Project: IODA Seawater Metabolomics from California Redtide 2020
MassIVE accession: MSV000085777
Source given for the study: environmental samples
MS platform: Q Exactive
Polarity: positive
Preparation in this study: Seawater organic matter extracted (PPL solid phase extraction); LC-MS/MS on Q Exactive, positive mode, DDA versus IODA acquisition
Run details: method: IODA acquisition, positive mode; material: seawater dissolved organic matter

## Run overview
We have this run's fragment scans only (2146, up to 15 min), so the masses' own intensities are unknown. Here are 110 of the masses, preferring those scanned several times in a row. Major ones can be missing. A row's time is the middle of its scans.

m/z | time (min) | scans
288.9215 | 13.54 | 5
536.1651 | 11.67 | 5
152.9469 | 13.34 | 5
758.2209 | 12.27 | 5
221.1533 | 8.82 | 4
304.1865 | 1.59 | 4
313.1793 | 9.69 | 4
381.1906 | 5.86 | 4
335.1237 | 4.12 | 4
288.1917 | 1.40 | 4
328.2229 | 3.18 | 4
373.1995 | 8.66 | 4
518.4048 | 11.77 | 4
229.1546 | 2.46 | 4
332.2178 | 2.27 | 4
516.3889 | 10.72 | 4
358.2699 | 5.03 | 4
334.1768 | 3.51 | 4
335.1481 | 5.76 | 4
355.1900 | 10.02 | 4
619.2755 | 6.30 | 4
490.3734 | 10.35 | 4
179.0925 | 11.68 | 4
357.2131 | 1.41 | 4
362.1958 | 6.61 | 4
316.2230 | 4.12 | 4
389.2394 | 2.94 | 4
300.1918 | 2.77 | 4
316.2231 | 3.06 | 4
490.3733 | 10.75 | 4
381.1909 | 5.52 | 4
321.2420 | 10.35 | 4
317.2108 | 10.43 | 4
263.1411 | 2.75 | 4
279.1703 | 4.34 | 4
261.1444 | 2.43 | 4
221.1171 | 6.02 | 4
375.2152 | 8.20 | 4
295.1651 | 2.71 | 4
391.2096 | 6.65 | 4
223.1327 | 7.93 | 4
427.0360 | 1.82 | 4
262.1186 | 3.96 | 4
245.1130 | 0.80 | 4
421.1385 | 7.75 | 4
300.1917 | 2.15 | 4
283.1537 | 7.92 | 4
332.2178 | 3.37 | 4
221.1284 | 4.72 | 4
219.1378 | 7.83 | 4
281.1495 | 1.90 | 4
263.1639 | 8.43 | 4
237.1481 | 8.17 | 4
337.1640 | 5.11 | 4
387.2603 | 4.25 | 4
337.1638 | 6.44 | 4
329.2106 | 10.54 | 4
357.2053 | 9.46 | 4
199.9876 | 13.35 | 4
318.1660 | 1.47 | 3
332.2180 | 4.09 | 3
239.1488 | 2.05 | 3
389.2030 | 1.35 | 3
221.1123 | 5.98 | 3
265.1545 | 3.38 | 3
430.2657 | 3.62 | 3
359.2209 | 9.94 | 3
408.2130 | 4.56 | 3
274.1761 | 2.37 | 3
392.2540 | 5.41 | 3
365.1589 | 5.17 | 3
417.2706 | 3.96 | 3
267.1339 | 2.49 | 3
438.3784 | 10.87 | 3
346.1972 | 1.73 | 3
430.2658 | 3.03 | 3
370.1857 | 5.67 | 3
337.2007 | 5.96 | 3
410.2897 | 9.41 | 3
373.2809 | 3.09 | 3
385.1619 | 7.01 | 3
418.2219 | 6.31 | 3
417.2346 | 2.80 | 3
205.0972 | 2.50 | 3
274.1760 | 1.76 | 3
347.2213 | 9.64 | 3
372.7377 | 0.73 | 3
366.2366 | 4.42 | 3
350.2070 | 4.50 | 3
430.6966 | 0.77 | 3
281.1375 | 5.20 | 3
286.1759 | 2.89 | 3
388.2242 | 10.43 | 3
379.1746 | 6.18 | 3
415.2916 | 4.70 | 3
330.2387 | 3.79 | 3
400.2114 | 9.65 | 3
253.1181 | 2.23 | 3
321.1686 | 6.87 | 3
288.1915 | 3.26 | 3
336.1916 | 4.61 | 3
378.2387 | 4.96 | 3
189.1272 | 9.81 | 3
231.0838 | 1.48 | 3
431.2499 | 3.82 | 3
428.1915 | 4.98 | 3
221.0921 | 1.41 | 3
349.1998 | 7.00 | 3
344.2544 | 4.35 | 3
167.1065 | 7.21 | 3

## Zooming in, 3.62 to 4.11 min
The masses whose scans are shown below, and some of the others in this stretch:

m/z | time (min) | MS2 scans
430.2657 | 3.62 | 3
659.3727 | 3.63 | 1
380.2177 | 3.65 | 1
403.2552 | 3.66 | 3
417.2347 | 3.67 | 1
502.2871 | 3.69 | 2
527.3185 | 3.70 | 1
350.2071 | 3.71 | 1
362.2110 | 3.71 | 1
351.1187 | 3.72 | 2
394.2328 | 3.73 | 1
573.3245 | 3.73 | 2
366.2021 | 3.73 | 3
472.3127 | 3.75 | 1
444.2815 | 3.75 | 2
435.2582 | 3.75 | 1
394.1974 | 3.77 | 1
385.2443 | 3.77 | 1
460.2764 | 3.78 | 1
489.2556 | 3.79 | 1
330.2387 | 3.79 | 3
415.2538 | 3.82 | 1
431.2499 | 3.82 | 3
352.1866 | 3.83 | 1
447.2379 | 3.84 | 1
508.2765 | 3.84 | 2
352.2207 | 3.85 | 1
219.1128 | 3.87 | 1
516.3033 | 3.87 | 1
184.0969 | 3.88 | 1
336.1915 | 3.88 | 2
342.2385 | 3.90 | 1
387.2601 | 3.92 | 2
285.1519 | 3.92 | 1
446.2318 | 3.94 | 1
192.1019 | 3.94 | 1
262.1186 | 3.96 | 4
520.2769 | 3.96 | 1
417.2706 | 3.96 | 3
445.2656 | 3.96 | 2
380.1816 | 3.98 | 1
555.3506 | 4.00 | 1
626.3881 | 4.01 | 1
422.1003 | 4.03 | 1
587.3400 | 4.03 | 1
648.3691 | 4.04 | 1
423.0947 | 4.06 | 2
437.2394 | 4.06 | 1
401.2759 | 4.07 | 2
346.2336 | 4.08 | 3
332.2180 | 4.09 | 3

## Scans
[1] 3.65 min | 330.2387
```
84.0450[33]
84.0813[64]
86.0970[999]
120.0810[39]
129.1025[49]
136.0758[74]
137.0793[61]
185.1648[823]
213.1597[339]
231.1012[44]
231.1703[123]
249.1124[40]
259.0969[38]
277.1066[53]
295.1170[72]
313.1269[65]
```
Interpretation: [M+H]+ of C16H31N3O4; a weak lead is Ile-Val-Val, CCC(C)C(N)C(=O)NC(C(=O)NC(C(=O)O)C(C)C)C(C)C or something close to it. Class: Polypeptides.
Structure candidates for C16H31N3O4 [M+H]+, most likely first:
0.22 Ile-Val-Val, CCC(C)C(N)C(=O)NC(C(=O)NC(C(=O)O)C(C)C)C(C)C
0.19 Leu-Val-Val, CC(C)CC(N)C(=O)NC(C(=O)NC(C(=O)O)C(C)C)C(C)C
0.03 Val-Leu-Val, CC(C)CC(NC(=O)C(N)C(C)C)C(=O)NC(C(=O)O)C(C)C
0.56 other
Annotated peaks:
84.0813 C5H10N+
86.0970 C5H12N+
129.1025 C6H13N2O+
136.0758 C8H10NO+
185.1648 C10H21N2O+
213.1597 C11H21N2O2+
231.1703 C11H23N2O3+ (C5H9NO lost)

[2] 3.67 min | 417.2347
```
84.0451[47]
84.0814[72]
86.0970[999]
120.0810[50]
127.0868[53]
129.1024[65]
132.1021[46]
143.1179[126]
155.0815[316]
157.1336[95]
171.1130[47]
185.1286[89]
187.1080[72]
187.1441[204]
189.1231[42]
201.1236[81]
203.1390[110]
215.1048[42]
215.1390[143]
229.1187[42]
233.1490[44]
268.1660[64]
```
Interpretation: C18H33N4O7+; most likely C18H32N4O7 as [M+H]+. No structure assigned.
Annotated peaks:
84.0451 C4H6NO+
84.0814 C5H10N+
86.0970 C5H12N+
120.0810 C8H10N+
127.0868 C6H11N2O+
129.1024 C6H13N2O+
132.1021 C6H14NO2+
143.1179 C7H15N2O+
155.0815 C7H11N2O2+
157.1336 C8H17N2O+
171.1130 C8H15N2O2+
185.1286 C9H17N2O2+
187.1080 C8H15N2O3+
187.1441 C9H19N2O2+
189.1231 C8H17N2O3+
201.1236 C9H17N2O3+
203.1390 C9H19N2O3+
215.1390 C10H19N2O3+
229.1187 C10H17N2O4+
233.1490 C10H21N2O4+
268.1660 C13H22N3O3+

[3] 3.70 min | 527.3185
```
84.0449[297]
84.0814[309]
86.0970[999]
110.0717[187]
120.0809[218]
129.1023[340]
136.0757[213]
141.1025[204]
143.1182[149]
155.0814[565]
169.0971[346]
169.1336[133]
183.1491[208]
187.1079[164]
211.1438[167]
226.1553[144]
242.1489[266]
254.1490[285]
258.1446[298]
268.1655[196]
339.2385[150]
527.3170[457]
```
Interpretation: Best ion formula, uncertain: C24H43N6O7+. Another ion of the same compound would help confirm this.
Annotated peaks:
84.0449 C4H6NO+
84.0814 C5H10N+
86.0970 C5H12N+
110.0717 C5H8N3+
120.0809 C8H10N+
129.1023 C6H13N2O+
136.0757 C8H10NO+
141.1025 C7H13N2O+
143.1182 C7H15N2O+
155.0814 C7H11N2O2+
169.0971 C8H13N2O2+
169.1336 C9H17N2O+
183.1491 C10H19N2O+
187.1079 C8H15N2O3+
211.1438 C11H19N2O2+
226.1553 C11H20N3O2+
242.1489 C9H18N6O2+•
254.1490 C10H18N6O2+•
258.1446 C11H20N3O4+
268.1655 C13H22N3O3+
527.3170 precursor

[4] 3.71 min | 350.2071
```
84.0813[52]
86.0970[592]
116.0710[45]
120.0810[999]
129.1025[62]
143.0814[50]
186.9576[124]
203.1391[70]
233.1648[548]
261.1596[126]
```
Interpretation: [M+H]+ of C18H27N3O4; a weak lead is Phe-Ile-Ala, CCC(C)C(NC(=O)C(N)Cc1ccccc1)C(=O)NC(C)C(=O)O or something close to it. Class: Polypeptides.
Structure candidates for C18H27N3O4 [M+H]+, most likely first:
0.06 Phe-Ile-Ala, CCC(C)C(NC(=O)C(N)Cc1ccccc1)C(=O)NC(C)C(=O)O
0.06 Leu-Phe-Ala, CC(C)CC(N)C(=O)NC(Cc1ccccc1)C(=O)NC(C)C(=O)O
0.04 Ile-Phe-Ala, CCC(C)C(N)C(=O)NC(Cc1ccccc1)C(=O)NC(C)C(=O)O
0.03 Phe-Ala-Ile, CCC(C)C(NC(=O)C(C)NC(=O)C(N)Cc1ccccc1)C(=O)O
0.81 other
Annotated peaks:
84.0813 C5H10N+
86.0970 C5H12N+
116.0710 C5H10NO2+
120.0810 C8H10N+
129.1025 C6H13N2O+
143.0814 C6H11N2O2+
203.1391 C9H19N2O3+
233.1648 C14H21N2O+
261.1596 C15H21N2O2+ (C3H7NO2 lost)

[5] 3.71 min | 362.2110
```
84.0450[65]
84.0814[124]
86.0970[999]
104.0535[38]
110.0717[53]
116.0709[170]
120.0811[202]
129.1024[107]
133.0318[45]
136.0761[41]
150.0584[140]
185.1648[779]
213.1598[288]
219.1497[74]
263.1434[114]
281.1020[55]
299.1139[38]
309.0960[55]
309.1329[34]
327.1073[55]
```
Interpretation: [M+H]+ of C16H31N3O4S; a weak lead is Leu-Val-Met, CSCCC(NC(=O)C(NC(=O)C(N)CC(C)C)C(C)C)C(=O)O or something close to it.
Annotated peaks:
84.0450 C4H6NO+
84.0814 C5H10N+
86.0970 C5H12N+
110.0717 C5H8N3+
116.0709 C5H10NO2+
120.0811 C8H10N+
129.1024 C6H13N2O+
133.0318 C5H9O2S+
136.0761 C8H10NO+
150.0584 C5H12NO2S+
185.1648 C10H21N2O+
213.1598 C11H21N2O2+
219.1497 C13H19N2O+
263.1434 C11H23N2O3S+ (C5H9NO lost)

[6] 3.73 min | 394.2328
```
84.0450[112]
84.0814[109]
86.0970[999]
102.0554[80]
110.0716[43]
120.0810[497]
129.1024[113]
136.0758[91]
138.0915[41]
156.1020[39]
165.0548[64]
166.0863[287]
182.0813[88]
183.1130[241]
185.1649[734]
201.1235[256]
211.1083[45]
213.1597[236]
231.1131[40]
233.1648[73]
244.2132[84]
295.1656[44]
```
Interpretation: [M+H]+ of C20H31N3O5; a weak lead is Val-Leu-Tyr, CC(C)CC(NC(=O)C(N)C(C)C)C(=O)NC(Cc1ccc(O)cc1)C(=O)O or something close to it. Class: Polypeptides.
Annotated peaks:
84.0450 C4H6NO+
84.0814 C5H10N+
86.0970 C5H12N+
102.0554 C4H8NO2+
110.0716 C5H8N3+
120.0810 C8H10N+
129.1024 C6H13N2O+
136.0758 C8H10NO+
138.0915 C8H12NO+
165.0548 C9H9O3+
166.0863 C9H12NO2+
182.0813 C9H12NO3+
183.1130 C9H15N2O2+
185.1649 C10H21N2O+
201.1235 C9H17N2O3+
211.1083 C10H15N2O3+
213.1597 C11H21N2O2+
231.1131 C13H15N2O2+
233.1648 C14H21N2O+
295.1656 C15H23N2O4+ (C5H9NO lost)

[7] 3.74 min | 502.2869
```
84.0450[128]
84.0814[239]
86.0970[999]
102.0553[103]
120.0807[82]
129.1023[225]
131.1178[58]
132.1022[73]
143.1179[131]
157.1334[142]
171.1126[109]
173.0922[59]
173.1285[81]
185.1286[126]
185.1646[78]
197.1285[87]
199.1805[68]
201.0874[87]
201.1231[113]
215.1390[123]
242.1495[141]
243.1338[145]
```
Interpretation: Best ion formula, uncertain: C22H40N5O8+.
Annotated peaks:
84.0450 C4H6NO+
84.0814 C5H10N+
86.0970 C5H12N+
102.0553 C4H8NO2+
120.0807 C8H10N+
129.1023 C6H13N2O+
131.1178 C6H15N2O+
132.1022 C6H14NO2+
143.1179 C7H15N2O+
157.1334 C8H17N2O+
171.1126 C8H15N2O2+
173.0922 C7H13N2O3+
173.1285 C8H17N2O2+
185.1286 C9H17N2O2+
185.1646 C10H21N2O+
197.1285 C10H17N2O2+
199.1805 C11H23N2O+
201.0874 C8H13N2O4+
201.1231 C9H17N2O3+
215.1390 C10H19N2O3+
242.1495 C11H20N3O3+
243.1338 C11H19N2O4+

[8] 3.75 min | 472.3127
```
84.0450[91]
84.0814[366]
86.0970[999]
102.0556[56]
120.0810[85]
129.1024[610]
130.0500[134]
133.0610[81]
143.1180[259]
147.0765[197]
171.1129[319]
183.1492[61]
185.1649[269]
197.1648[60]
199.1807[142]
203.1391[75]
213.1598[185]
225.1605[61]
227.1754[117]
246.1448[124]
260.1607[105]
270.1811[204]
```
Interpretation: C22H42N5O6+; most likely C22H41N5O6 as [M+H]+. No structure assigned.
Annotated peaks:
84.0450 C4H6NO+
84.0814 C5H10N+
86.0970 C5H12N+
102.0556 C4H8NO2+
120.0810 C8H10N+
129.1024 C6H13N2O+
130.0500 C5H8NO3+
133.0610 C4H9N2O3+
143.1180 C7H15N2O+
147.0765 C5H11N2O3+
171.1129 C8H15N2O2+
183.1492 C10H19N2O+
185.1649 C10H21N2O+
197.1648 C11H21N2O+
199.1807 C11H23N2O+
203.1391 C9H19N2O3+
213.1598 C11H21N2O2+
225.1605 C12H21N2O2+
227.1754 C12H23N2O2+
246.1448 C10H20N3O4+
260.1607 C11H22N3O4+
270.1811 C13H24N3O3+

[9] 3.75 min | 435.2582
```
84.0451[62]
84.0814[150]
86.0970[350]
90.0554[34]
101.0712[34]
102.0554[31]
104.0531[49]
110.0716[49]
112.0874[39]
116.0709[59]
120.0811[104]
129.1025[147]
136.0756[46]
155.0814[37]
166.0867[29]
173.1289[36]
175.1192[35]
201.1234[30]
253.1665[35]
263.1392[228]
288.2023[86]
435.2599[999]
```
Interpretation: Best ion formula, uncertain: C22H35N4O5+. Another ion of the same compound would help confirm this.
Annotated peaks:
84.0451 C4H6NO+
84.0814 C5H10N+
86.0970 C5H12N+
90.0554 C3H8NO2+
101.0712 C4H9N2O+
102.0554 C4H8NO2+
110.0716 C5H8N3+
112.0874 C5H10N3+
116.0709 C5H10NO2+
120.0811 C8H10N+
129.1025 C6H13N2O+
136.0756 C8H10NO+
155.0814 C7H11N2O2+
166.0867 C9H12NO2+
173.1289 C8H17N2O2+
175.1192 C6H15N4O2+
201.1234 C9H17N2O3+
253.1665 C12H21N4O2+
263.1392 C14H19N2O3+
435.2599 precursor

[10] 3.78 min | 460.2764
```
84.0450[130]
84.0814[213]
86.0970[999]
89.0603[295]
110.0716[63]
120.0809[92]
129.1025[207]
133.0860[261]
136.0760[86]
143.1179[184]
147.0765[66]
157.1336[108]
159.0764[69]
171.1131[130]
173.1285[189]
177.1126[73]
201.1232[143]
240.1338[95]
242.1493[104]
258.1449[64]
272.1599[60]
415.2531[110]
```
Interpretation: C20H38N5O7+; most likely C20H37N5O7 as [M+H]+. No structure assigned.
Annotated peaks:
84.0450 C4H6NO+
84.0814 C5H10N+
86.0970 C5H12N+
89.0603 C4H9O2+
110.0716 C5H8N3+
120.0809 C8H10N+
129.1025 C6H13N2O+
133.0860 C6H13O3+
136.0760 C8H10NO+
143.1179 C7H15N2O+
147.0765 C5H11N2O3+
157.1336 C8H17N2O+
159.0764 C6H11N2O3+
171.1131 C8H15N2O2+
173.1285 C8H17N2O2+
177.1126 C8H17O4+
201.1232 C9H17N2O3+
240.1338 C11H18N3O3+
242.1493 C11H20N3O3+
258.1449 C11H20N3O4+
272.1599 C12H22N3O4+

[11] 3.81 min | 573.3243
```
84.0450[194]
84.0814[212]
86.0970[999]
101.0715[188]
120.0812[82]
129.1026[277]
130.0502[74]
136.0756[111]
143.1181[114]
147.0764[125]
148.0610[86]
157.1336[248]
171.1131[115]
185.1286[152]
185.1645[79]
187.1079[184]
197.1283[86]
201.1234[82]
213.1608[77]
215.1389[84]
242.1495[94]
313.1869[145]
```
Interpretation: C25H45N6O9+; most likely C25H44N6O9 as [M+H]+. No structure assigned. A better scan would help confirm this.
Annotated peaks:
84.0450 C4H6NO+
84.0814 C5H10N+
86.0970 C5H12N+
101.0715 C4H9N2O+
120.0812 C8H10N+
129.1026 C6H13N2O+
130.0502 C5H8NO3+
136.0756 C8H10NO+
143.1181 C7H15N2O+
147.0764 C5H11N2O3+
157.1336 C8H17N2O+
171.1131 C8H15N2O2+
185.1286 C9H17N2O2+
185.1645 C10H21N2O+
187.1079 C8H15N2O3+
197.1283 C10H17N2O2+
201.1234 C9H17N2O3+
213.1608 C11H21N2O2+
215.1389 C10H19N2O3+
242.1495 C11H20N3O3+

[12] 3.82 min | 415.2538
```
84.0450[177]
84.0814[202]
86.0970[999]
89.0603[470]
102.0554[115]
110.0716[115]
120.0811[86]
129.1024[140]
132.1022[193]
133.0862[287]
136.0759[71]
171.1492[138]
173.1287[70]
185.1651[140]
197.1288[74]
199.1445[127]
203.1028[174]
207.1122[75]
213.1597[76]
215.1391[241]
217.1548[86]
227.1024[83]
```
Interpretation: Low-mass fragments fit 173.1287 C8H17N2O2+, 171.1492 C9H19N2O+, 136.0759 C8H10NO+, 133.0862 C6H13O3+, 132.1022 C6H14NO2+, 129.1024 C6H13N2O+, 120.0811 C8H10N+, 110.0716 C5H8N3+, 102.0554 C4H8NO2+, 89.0603 C4H9O2+, 86.0970 C5H12N+, 84.0814 C5H10N+, 84.0450 C4H6NO+. Often a marker: 133.0862 (polyethylene glycol unit), 89.0603 (polyethylene glycol unit), 86.0970 (leucine or isoleucine immonium); isomers are possible. No confident formula. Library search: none.

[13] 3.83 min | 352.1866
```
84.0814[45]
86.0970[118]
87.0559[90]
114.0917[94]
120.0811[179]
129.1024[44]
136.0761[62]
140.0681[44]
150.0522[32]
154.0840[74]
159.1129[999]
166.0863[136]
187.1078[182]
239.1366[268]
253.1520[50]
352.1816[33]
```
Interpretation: C17H26N3O5+; most likely C17H25N3O5 as [M+H]+. No structure assigned. Class: Polypeptides.
Structure candidates for C17H25N3O5 [M+H]+, most likely first:
0.24 Ser-Val-Phe, CC(C)C(NC(=O)C(N)CO)C(=O)NC(Cc1ccccc1)C(=O)O
0.04 Val-Ser-Phe, CC(C)C(N)C(=O)NC(CO)C(=O)NC(Cc1ccccc1)C(=O)O
0.72 other
Annotated peaks:
84.0814 C5H10N+
86.0970 C5H12N+
87.0559 C3H7N2O+
114.0917 C6H12NO+
120.0811 C8H10N+
129.1024 C6H13N2O+
136.0761 C8H10NO+
159.1129 C7H15N2O2+
166.0863 C9H12NO2+
187.1078 C8H15N2O3+

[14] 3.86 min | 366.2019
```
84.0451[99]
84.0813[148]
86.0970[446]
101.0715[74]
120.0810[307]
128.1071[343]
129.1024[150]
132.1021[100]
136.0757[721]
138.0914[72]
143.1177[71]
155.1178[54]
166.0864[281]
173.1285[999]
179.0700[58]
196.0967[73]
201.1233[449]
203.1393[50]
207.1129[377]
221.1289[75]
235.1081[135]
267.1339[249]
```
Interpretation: [M+H]+ of C18H27N3O5; a weak lead is Thr-Val-Phe, CC(C)C(NC(=O)C(N)C(C)O)C(=O)NC(Cc1ccccc1)C(=O)O or something close to it.
Annotated peaks:
84.0451 C4H6NO+
84.0813 C5H10N+
86.0970 C5H12N+
101.0715 C4H9N2O+
120.0810 C8H10N+
128.1071 C7H14NO+
129.1024 C6H13N2O+
132.1021 C6H14NO2+
136.0757 C8H10NO+
138.0914 C8H12NO+
143.1177 C7H15N2O+
155.1178 C8H15N2O+
166.0864 C9H12NO2+
173.1285 C8H17N2O2+
179.0700 C10H11O3+
196.0967 C10H14NO3+
201.1233 C9H17N2O3+
203.1393 C9H19N2O3+
207.1129 C11H15N2O2+
221.1289 C12H17N2O2+
235.1081 C12H15N2O3+
267.1339 C13H19N2O4+ (C5H9NO lost)

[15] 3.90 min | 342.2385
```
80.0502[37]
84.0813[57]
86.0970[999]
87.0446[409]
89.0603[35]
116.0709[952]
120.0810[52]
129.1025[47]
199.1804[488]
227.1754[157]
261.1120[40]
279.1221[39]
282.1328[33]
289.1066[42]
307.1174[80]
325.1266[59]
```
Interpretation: [M+H]+ of C17H31N3O4; a weak lead is Ile-Ile-Pro, CCC(C)C(N)C(=O)NC(C(=O)N1CCCC1C(=O)O)C(C)CC or something close to it. Class: Carboxylic acids and derivatives.
Structure candidates for C17H31N3O4 [M+H]+, most likely first:
0.24 Ile-Ile-Pro, CCC(C)C(N)C(=O)NC(C(=O)N1CCCC1C(=O)O)C(C)CC
0.08 Ile-Leu-Pro, CCC(C)C(N)C(=O)NC(CC(C)C)C(=O)N1CCCC1C(=O)O
0.05 Leu-Ile-Pro, CCC(C)C(NC(=O)C(N)CC(C)C)C(=O)N1CCCC1C(=O)O
0.05 Leu-Leu-Pro, CC(C)CC(N)C(=O)NC(CC(C)C)C(=O)N1CCCC1C(=O)O
0.58 other
Annotated peaks:
84.0813 C5H10N+
86.0970 C5H12N+
87.0446 C4H7O2+
116.0709 C5H10NO2+
120.0810 C8H10N+
129.1025 C6H13N2O+
199.1804 C11H23N2O+
227.1754 C12H23N2O2+

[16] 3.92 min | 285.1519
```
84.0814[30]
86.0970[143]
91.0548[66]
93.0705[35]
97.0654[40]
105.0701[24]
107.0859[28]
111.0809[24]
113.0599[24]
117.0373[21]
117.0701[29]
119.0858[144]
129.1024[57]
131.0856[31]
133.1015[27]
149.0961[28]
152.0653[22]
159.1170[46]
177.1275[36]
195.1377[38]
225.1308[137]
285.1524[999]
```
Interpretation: Neutral losses: C2H4O2 to 225.1308. Low-mass fragments fit 149.0961 C10H13O+, 133.1015 C10H13+, 129.1024 C6H13N2O+, 119.0858 C9H11+, 113.0599 C6H9O2+, 111.0809 C7H11O+, 107.0859 C8H11+, 105.0701 C8H9+, 97.0654 C6H9O+, 93.0705 C7H9+, 91.0548 C7H7+, 84.0814 C5H10N+. Often a marker: 91.0548 (benzyl or tropylium), 84.0814 (lysine or pipecolate immonium); isomers are possible. No confident formula. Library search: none.

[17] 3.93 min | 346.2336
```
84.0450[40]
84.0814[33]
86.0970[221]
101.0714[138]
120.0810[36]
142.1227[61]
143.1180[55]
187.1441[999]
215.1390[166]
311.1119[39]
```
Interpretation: [M+H]+ of C16H31N3O5; a weak lead is Thr-Ile-Leu, CCC(C)C(NC(=O)C(N)C(C)O)C(=O)NC(CC(C)C)C(=O)O or something close to it. Class: Polypeptides.
Structure candidates for C16H31N3O5 [M+H]+, most likely first:
0.09 Thr-Ile-Leu, CCC(C)C(NC(=O)C(N)C(C)O)C(=O)NC(CC(C)C)C(=O)O
0.05 Thr-Ile-Ile, CCC(C)C(NC(=O)C(NC(=O)C(N)C(C)O)C(C)CC)C(=O)O
0.05 Thr-Leu-Leu, CC(C)CC(NC(=O)C(CC(C)C)NC(=O)C(N)C(C)O)C(=O)O
0.04 Thr-Leu-Ile, CCC(C)C(NC(=O)C(CC(C)C)NC(=O)C(N)C(C)O)C(=O)O
0.77 other
Annotated peaks:
84.0450 C4H6NO+
86.0970 C5H12N+
101.0714 C4H9N2O+
142.1227 C8H16NO+
143.1180 C7H15N2O+
187.1441 C9H19N2O2+
215.1390 C10H19N2O3+

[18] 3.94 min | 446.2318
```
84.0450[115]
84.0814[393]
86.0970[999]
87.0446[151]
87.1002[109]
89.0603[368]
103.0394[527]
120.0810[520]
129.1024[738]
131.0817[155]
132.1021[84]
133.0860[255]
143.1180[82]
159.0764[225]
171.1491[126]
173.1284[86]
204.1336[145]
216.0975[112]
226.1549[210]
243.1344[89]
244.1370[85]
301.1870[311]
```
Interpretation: Low-mass fragments fit 173.1284 C8H17N2O2+, 171.1491 C9H19N2O+, 159.0764 C6H11N2O3+, 143.1180 C7H15N2O+, 133.0860 C6H13O3+, 132.1021 C6H14NO2+, 131.0817 C5H11N2O2+, 129.1024 C6H13N2O+, 120.0810 C8H10N+, 103.0394 C4H7O3+, 89.0603 C4H9O2+, 87.0446 C4H7O2+, 86.0970 C5H12N+, 84.0814 C5H10N+, 84.0450 C4H6NO+. Often a marker: 133.0860 (polyethylene glycol unit), 120.0810 (phenylalanine immonium), 89.0603 (polyethylene glycol unit); isomers are possible. Formula candidates: C20H36N3O6S+ 0.36. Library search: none.

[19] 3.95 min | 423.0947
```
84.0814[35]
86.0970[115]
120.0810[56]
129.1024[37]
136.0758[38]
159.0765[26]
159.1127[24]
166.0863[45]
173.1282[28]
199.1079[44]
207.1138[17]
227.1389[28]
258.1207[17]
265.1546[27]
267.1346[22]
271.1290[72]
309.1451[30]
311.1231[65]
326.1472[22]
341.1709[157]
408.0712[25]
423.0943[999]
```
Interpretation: Low-mass fragments fit 159.1127 C7H15N2O2+, 159.0765 C6H11N2O3+, 136.0758 C8H10NO+, 129.1024 C6H13N2O+, 120.0810 C8H10N+, 86.0970 C5H12N+, 84.0814 C5H10N+. Often a marker: 136.0758 (tyrosine immonium), 120.0810 (phenylalanine immonium), 86.0970 (leucine or isoleucine immonium); isomers are possible. No confident formula. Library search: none.

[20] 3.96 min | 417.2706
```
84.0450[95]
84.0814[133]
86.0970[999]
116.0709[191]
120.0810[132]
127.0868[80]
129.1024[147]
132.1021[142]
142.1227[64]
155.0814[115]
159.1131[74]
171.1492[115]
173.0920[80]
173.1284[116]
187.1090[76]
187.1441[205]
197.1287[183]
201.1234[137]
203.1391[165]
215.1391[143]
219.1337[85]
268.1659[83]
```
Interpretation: C19H37N4O6+; most likely C19H36N4O6 as [M+H]+. No structure assigned.
Annotated peaks:
84.0450 C4H6NO+
84.0814 C5H10N+
86.0970 C5H12N+
116.0709 C5H10NO2+
120.0810 C8H10N+
127.0868 C6H11N2O+
129.1024 C6H13N2O+
132.1021 C6H14NO2+
142.1227 C8H16NO+
155.0814 C7H11N2O2+
159.1131 C7H15N2O2+
171.1492 C9H19N2O+
173.0920 C7H13N2O3+
173.1284 C8H17N2O2+
187.1441 C9H19N2O2+
197.1287 C10H17N2O2+
201.1234 C9H17N2O3+
203.1391 C9H19N2O3+
215.1391 C10H19N2O3+
219.1337 C9H19N2O4+
268.1659 C13H22N3O3+

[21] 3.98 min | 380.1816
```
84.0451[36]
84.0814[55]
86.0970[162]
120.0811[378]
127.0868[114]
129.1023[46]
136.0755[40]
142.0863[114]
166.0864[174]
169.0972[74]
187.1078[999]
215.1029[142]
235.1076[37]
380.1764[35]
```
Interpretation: Likely Asp-Val-Phe, CC(C)C(NC(=O)C(N)CC(=O)O)C(=O)NC(Cc1ccccc1)C(=O)O or a close isomer (C18H25N3O6, [M+H]+). Class: Polypeptides.
Annotated peaks:
84.0814 C5H10N+
86.0970 C5H12N+
120.0811 C8H10N+
127.0868 C6H11N2O+
129.1023 C6H13N2O+
142.0863 C7H12NO2+
166.0864 C9H12NO2+
169.0972 C8H13N2O2+
187.1078 C8H15N2O3+
215.1029 C9H15N2O4+

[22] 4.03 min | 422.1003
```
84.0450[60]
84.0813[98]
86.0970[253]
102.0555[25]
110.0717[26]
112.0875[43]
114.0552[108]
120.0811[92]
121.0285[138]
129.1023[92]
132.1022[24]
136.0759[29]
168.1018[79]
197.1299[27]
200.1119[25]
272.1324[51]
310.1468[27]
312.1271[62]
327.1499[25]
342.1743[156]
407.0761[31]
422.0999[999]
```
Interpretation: Low-mass fragments fit 136.0759 C8H10NO+, 132.1022 C6H14NO2+, 129.1023 C6H13N2O+, 120.0811 C8H10N+, 114.0552 C5H8NO2+, 102.0555 C4H8NO2+, 86.0970 C5H12N+, 84.0813 C5H10N+, 84.0450 C4H6NO+. Often a marker: 120.0811 (phenylalanine immonium), 86.0970 (leucine or isoleucine immonium), 84.0813 (lysine or pipecolate immonium); isomers are possible. No confident formula. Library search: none.

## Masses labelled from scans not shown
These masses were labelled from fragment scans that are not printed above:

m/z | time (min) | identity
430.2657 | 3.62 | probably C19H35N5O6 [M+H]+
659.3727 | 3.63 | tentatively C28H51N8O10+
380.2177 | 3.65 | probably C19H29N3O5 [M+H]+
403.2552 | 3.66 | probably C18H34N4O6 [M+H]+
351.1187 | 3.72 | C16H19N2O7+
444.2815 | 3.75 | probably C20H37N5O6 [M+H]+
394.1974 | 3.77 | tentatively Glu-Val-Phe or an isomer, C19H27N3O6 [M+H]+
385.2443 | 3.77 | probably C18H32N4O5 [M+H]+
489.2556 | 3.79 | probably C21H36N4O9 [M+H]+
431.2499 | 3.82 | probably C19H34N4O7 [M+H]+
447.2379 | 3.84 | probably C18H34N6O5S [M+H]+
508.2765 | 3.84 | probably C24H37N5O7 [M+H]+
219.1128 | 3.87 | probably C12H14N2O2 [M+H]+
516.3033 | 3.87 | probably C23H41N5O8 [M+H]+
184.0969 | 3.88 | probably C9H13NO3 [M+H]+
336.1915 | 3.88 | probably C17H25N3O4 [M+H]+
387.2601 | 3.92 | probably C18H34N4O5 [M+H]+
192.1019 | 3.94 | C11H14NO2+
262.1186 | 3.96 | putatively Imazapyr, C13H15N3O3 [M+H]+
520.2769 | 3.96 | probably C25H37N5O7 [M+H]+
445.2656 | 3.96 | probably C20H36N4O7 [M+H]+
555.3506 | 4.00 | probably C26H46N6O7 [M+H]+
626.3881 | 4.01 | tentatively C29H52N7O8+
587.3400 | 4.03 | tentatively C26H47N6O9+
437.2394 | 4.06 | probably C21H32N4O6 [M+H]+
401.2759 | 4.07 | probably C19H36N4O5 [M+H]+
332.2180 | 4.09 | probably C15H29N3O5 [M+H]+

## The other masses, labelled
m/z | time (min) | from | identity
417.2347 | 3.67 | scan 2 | probably C18H32N4O7 [M+H]+
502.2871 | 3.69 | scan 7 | tentatively C22H40N5O8+
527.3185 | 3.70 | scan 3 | tentatively C24H43N6O7+
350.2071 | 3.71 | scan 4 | tentatively Phe-Ile-Ala or an isomer, C18H27N3O4 [M+H]+
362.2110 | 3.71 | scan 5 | tentatively Leu-Val-Met or an isomer, C16H31N3O4S [M+H]+
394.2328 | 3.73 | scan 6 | tentatively Val-Leu-Tyr or an isomer, C20H31N3O5 [M+H]+
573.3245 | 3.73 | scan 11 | probably C25H44N6O9 [M+H]+
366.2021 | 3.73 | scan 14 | tentatively Thr-Val-Phe or an isomer, C18H27N3O5 [M+H]+
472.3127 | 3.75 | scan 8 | probably C22H41N5O6 [M+H]+
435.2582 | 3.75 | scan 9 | tentatively C22H35N4O5+
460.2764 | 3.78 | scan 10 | probably C20H37N5O7 [M+H]+
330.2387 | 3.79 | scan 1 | tentatively Ile-Val-Val or an isomer, C16H31N3O4 [M+H]+
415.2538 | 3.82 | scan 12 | not assigned
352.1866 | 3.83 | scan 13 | probably C17H25N3O5 [M+H]+
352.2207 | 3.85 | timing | probably [M+Na]+ of the molecule that gives 330.2387 (tentatively Ile-Val-Val or an isomer)
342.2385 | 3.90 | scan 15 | tentatively Ile-Ile-Pro or an isomer, C17H31N3O4 [M+H]+
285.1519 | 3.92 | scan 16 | not assigned
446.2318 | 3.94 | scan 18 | not assigned
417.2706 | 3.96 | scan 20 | probably C19H36N4O6 [M+H]+
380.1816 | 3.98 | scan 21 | likely Asp-Val-Phe or an isomer, C18H25N3O6 [M+H]+
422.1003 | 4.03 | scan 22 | not assigned
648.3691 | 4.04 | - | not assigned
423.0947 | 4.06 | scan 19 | not assigned
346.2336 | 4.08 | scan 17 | tentatively Thr-Ile-Leu or an isomer, C16H31N3O5 [M+H]+

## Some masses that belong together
- At 3.79 min, 2 masses probably come from one molecule, tentatively Ile-Val-Val or an isomer (C16H31N3O4): 330.2387 [M+H]+ and 352.2207 [M+Na]+.